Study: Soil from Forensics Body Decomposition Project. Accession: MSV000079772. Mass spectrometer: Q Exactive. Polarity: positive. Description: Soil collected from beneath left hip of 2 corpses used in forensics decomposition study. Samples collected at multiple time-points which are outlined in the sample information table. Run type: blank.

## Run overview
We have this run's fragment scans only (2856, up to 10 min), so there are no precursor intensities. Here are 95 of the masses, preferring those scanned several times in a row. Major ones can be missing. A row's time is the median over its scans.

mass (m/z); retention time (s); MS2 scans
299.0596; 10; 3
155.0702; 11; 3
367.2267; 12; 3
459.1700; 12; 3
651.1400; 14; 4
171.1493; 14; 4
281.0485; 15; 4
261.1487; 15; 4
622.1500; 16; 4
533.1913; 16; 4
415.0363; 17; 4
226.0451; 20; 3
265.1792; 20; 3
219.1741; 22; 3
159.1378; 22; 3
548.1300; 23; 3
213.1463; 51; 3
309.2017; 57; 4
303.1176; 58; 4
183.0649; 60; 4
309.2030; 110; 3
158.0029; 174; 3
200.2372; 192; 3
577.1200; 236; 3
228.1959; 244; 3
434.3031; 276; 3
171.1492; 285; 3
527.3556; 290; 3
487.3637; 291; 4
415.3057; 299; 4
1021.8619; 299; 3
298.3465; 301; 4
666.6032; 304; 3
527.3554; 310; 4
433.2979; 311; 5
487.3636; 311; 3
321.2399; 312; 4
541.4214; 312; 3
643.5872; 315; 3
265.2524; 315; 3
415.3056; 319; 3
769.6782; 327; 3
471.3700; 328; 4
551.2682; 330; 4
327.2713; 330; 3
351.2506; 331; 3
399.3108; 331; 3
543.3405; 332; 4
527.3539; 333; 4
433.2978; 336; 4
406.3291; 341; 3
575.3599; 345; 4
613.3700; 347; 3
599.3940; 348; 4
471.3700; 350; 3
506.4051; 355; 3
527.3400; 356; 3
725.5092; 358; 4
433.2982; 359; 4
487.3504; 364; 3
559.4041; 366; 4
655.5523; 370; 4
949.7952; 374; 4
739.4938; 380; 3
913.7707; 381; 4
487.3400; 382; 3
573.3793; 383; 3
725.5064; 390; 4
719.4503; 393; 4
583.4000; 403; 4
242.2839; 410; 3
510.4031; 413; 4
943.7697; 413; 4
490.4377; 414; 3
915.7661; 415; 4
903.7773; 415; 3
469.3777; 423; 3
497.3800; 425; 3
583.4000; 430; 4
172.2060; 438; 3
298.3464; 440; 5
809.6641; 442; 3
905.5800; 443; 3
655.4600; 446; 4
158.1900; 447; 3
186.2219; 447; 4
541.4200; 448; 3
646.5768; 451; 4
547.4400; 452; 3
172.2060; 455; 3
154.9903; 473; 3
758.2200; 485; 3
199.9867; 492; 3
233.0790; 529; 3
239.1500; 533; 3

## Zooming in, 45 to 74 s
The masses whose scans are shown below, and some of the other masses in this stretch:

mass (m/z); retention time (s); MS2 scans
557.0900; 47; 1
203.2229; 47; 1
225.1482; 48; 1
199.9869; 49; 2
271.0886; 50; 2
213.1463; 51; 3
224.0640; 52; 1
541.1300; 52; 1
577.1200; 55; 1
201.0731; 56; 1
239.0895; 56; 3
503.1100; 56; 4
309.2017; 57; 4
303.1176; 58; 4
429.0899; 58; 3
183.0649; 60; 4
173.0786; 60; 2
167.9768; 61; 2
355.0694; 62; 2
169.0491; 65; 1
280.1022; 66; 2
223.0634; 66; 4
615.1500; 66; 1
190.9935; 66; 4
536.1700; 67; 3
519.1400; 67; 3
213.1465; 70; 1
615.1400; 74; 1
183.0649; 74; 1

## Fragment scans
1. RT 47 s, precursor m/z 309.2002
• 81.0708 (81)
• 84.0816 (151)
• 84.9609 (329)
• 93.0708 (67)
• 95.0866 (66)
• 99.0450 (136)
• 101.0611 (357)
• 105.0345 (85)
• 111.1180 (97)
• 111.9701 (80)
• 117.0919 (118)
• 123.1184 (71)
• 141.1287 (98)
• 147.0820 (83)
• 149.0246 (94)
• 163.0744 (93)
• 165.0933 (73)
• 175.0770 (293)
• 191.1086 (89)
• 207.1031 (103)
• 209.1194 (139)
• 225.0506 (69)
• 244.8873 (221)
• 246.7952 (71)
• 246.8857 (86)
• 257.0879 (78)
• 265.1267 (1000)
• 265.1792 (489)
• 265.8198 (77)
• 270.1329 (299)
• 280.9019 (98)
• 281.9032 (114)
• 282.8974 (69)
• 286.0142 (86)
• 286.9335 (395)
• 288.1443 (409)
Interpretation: Fragments with one fitting formula: 99.0450 C5H7O2+, 95.0866 C7H11+, 93.0708 C7H9+, 84.0816 C5H10N+, 81.0708 C6H9+. Commonly read as 84.0816 (lysine or pipecolate immonium), though other structures fit.

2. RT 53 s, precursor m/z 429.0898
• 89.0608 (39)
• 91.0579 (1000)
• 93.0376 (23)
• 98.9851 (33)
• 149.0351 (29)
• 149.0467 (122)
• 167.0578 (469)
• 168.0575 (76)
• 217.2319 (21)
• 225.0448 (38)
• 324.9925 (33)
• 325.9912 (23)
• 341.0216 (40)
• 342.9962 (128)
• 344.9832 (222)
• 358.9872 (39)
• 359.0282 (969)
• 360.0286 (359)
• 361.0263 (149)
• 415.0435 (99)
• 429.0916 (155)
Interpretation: Reads as siloxane background ion. (p = 0.95)

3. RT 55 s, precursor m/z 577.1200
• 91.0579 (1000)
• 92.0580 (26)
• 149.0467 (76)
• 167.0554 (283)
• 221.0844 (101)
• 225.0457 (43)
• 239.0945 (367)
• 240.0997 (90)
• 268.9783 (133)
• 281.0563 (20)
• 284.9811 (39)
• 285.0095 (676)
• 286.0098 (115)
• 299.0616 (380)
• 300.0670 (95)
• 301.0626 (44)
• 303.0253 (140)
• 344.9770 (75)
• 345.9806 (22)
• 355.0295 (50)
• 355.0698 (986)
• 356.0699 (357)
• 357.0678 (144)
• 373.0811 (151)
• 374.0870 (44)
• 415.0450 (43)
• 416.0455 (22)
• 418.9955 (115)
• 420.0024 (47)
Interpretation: Reads as siloxane background ion. (p = 0.95)

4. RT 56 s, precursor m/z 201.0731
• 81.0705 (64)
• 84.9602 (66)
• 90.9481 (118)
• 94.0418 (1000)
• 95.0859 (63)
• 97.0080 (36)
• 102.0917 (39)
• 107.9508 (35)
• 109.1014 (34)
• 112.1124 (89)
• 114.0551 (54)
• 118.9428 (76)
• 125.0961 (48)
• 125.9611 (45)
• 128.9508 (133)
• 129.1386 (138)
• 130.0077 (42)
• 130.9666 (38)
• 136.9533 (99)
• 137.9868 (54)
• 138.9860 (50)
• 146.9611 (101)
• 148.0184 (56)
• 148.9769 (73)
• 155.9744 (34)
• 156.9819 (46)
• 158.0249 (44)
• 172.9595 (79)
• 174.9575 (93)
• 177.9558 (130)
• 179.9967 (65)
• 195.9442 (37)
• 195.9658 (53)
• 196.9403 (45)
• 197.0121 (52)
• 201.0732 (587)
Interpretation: No confident match or formula.

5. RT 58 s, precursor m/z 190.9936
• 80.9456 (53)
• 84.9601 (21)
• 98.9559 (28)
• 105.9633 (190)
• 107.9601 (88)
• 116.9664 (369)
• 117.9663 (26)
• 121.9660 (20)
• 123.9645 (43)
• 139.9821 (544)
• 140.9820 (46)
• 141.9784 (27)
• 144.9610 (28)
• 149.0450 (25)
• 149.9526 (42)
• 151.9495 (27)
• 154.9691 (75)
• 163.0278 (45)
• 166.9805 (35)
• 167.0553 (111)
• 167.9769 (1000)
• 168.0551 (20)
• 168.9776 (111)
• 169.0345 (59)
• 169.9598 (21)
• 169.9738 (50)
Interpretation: Reads as inorganic or metal-containing ion. (p = 0.80)

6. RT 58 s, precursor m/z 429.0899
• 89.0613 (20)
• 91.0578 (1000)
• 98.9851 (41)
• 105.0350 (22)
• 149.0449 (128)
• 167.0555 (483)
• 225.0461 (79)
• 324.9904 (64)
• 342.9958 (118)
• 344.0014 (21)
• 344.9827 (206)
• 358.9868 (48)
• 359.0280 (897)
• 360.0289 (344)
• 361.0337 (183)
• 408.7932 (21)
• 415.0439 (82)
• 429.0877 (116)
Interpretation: Reads as siloxane background ion. (p = 0.95)

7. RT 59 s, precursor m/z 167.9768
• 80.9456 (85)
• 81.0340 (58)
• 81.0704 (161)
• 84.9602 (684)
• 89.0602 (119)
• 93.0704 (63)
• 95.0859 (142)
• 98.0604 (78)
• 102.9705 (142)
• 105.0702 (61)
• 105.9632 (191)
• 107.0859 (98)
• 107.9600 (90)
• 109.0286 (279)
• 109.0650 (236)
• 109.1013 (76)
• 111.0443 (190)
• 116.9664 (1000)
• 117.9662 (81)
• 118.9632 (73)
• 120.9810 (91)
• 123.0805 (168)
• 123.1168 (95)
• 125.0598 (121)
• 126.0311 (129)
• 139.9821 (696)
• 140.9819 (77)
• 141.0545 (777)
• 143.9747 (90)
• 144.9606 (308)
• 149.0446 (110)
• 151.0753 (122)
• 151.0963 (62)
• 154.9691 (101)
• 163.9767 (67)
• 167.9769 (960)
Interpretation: Reads as inorganic or metal-containing ion. (p = 0.80)

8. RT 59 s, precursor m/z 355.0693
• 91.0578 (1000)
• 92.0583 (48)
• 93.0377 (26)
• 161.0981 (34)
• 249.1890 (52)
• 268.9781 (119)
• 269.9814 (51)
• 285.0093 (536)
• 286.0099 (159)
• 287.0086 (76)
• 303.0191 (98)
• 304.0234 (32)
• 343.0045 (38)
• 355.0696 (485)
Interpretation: Reads as siloxane background ion. (p = 0.95)

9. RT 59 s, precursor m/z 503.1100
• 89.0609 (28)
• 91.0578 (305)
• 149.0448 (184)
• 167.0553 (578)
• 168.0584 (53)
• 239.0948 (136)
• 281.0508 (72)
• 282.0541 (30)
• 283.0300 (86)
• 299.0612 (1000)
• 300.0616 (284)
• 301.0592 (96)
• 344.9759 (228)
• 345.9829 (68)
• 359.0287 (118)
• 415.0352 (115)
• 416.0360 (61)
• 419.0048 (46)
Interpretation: Reads as siloxane background ion. (p = 0.95)

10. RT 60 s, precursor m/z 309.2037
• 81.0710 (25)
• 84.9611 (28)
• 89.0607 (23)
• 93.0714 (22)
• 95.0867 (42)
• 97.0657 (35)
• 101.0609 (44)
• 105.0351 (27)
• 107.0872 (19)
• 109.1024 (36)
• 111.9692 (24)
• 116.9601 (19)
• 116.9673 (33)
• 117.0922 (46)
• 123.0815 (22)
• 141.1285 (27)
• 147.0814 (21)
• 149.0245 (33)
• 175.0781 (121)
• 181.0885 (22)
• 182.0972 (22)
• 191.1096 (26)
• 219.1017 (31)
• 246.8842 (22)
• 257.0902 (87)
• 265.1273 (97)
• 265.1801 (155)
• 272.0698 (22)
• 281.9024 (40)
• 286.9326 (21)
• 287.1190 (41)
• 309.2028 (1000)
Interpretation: Best ion formula, uncertain: C16H30NaO4+.

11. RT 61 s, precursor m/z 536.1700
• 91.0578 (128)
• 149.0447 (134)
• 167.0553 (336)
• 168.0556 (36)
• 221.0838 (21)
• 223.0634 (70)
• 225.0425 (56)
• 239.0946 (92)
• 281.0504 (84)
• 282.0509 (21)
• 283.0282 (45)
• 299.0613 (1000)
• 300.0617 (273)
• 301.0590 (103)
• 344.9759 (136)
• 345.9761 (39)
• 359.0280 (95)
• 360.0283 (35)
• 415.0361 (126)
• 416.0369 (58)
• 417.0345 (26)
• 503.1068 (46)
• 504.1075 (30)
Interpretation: Reads as siloxane background ion. (p = 0.95)

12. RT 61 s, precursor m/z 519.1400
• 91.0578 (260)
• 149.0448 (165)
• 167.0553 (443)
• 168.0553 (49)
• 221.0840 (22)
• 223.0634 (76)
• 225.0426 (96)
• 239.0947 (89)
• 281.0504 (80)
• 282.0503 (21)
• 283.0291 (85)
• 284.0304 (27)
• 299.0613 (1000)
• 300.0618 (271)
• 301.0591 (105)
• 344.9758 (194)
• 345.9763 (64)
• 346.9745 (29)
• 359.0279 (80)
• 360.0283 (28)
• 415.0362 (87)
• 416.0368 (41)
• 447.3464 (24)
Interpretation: Reads as siloxane background ion. (p = 0.95)

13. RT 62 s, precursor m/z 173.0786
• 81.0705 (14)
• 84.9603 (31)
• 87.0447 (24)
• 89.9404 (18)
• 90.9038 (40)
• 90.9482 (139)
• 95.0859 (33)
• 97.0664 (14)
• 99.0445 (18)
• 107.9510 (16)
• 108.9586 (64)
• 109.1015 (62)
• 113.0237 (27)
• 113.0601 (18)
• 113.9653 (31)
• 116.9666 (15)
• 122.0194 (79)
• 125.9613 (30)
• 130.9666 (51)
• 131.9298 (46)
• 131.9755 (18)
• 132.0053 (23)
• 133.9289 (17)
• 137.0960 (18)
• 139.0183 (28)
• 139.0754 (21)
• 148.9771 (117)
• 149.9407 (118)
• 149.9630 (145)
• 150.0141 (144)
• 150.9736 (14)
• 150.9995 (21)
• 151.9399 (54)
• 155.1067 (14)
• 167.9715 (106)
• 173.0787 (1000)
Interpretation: Best ion formula, uncertain: C6H14NaO4+. The call may need more than this one scan.

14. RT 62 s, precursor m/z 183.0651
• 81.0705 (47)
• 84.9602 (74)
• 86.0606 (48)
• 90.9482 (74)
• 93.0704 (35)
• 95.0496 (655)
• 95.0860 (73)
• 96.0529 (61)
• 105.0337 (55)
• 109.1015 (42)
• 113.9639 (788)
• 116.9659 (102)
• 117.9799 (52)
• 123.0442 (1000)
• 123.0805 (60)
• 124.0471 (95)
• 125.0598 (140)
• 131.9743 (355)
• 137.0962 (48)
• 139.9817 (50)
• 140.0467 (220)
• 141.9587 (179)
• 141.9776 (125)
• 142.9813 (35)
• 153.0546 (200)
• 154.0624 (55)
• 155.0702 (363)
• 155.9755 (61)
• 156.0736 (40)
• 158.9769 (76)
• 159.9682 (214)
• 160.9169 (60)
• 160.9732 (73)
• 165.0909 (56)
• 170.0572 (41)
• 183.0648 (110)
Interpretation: Likely formula C9H10O4 ([M+H]+, ion C9H11O4+). This scan alone may not settle the call. (p = 0.91).
Ranked candidates for C9H10O4 [M+H]+:
Syringaldehyde, COc1cc(C=O)cc(OC)c1O 0.35
other 0.65
Assigned peaks:
183.0648 = C9H11O4+ (precursor)
155.0702 = C8H11O3+ (loss of CO)
153.0546 = C8H9O3+ (loss of CH2O)
140.0467 = C7H8O3+•
125.0598 = C7H9O2+ (loss of C2H2O2)
123.0442 = C7H7O2+ (loss of C2H4O2)
105.0337 = C7H5O+ (loss of C2H6O3)
95.0860 = C7H11+ (loss of C2O4)
95.0496 = C6H7O+ (loss of C3H4O3)
81.0705 = C6H9+

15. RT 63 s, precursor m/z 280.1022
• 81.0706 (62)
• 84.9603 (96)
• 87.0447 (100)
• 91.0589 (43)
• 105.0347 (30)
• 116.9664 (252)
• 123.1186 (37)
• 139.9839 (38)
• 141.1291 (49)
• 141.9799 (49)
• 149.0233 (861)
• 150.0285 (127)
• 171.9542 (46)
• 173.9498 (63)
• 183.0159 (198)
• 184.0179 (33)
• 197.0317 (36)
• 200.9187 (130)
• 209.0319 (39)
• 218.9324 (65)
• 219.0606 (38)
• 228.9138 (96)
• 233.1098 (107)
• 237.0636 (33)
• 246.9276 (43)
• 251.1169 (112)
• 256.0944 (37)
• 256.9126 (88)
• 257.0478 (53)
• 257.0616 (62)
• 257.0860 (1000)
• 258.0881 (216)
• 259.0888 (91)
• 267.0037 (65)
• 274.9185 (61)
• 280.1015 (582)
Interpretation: Fragments with one fitting formula: 87.0447 C4H7O2+, 81.0706 C6H9+.

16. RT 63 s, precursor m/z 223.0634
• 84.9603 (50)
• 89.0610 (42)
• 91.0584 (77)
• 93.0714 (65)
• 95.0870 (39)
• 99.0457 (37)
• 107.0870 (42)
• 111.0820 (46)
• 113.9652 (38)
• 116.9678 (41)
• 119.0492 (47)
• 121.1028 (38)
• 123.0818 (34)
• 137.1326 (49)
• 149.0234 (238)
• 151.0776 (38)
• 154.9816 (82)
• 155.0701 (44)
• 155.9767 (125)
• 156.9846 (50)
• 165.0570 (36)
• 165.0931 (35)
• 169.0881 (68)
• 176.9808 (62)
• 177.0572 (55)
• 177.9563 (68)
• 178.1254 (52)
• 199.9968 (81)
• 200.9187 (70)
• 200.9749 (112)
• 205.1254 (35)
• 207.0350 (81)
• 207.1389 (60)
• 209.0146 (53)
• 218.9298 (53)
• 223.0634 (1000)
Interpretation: Precursor loses CH2O2 to 177.0572.

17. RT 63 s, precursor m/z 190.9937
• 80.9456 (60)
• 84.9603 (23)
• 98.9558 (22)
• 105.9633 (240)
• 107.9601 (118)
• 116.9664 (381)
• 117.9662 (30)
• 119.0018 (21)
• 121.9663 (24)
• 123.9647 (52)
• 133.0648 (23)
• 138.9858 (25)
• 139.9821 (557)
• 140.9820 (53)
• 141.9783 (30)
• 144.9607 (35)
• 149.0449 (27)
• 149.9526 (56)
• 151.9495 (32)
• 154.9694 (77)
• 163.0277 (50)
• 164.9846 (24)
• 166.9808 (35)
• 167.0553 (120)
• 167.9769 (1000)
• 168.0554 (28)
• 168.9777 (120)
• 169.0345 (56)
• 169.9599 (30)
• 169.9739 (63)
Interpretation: Reads as inorganic or metal-containing ion. (p = 0.80)

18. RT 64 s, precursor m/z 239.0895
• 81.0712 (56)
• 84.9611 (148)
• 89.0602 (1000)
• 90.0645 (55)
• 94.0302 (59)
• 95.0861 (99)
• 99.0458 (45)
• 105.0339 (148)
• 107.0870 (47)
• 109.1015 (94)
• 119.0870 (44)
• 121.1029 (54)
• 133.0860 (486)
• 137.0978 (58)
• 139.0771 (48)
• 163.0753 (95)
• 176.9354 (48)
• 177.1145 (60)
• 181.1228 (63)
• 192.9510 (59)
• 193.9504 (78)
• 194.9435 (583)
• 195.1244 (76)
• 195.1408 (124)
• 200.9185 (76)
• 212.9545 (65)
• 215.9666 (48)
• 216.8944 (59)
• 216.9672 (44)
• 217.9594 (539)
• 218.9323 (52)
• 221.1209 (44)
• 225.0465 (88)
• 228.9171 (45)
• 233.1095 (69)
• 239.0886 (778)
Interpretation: Fragments with one fitting formula: 109.1015 C8H13+, 95.0861 C7H11+, 89.0602 C4H9O2+. Commonly read as 89.0602 (polyethylene glycol unit), though other structures fit.

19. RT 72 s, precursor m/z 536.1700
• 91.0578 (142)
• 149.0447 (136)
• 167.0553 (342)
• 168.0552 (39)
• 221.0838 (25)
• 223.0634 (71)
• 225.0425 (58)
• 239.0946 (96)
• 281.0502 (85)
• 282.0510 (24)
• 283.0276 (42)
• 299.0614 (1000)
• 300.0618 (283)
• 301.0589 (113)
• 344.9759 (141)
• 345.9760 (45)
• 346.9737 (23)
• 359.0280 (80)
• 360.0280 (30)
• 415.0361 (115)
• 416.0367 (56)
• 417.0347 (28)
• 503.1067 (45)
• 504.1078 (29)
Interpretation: Reads as siloxane background ion. (p = 0.95)

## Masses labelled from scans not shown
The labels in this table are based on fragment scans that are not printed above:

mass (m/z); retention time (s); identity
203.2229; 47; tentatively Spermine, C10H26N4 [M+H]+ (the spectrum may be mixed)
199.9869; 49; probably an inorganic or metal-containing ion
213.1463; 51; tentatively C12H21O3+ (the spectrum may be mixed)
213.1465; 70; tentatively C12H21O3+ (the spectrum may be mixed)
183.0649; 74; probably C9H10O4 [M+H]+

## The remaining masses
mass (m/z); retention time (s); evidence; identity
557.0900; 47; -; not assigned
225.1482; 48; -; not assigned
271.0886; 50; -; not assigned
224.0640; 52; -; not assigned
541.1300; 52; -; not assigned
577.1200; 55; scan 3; probably a siloxane background ion
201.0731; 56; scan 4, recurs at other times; not assigned (perhaps background, or a peak's tail)
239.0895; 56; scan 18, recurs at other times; not assigned (perhaps background, or a peak's tail)
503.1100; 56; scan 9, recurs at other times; probably a siloxane background ion (perhaps background, or a peak's tail)
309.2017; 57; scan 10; tentatively C16H30NaO4+
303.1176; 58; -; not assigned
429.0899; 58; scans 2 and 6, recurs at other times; probably a siloxane background ion (perhaps background, or a peak's tail)
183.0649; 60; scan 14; probably C9H10O4 [M+H]+
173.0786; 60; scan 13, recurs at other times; tentatively C6H14NaO4+ (perhaps background, or a peak's tail)
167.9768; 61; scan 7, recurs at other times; probably an inorganic or metal-containing ion (perhaps background, or a peak's tail)
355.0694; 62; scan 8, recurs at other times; probably a siloxane background ion (perhaps background, or a peak's tail)
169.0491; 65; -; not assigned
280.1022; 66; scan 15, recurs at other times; not assigned (perhaps background, or a peak's tail)
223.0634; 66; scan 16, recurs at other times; not assigned (perhaps background, or a peak's tail)
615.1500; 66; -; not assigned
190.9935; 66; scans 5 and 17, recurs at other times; probably an inorganic or metal-containing ion (perhaps background, or a peak's tail)
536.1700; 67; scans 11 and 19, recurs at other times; probably a siloxane background ion (perhaps background, or a peak's tail)
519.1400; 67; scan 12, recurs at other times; probably a siloxane background ion (perhaps background, or a peak's tail)
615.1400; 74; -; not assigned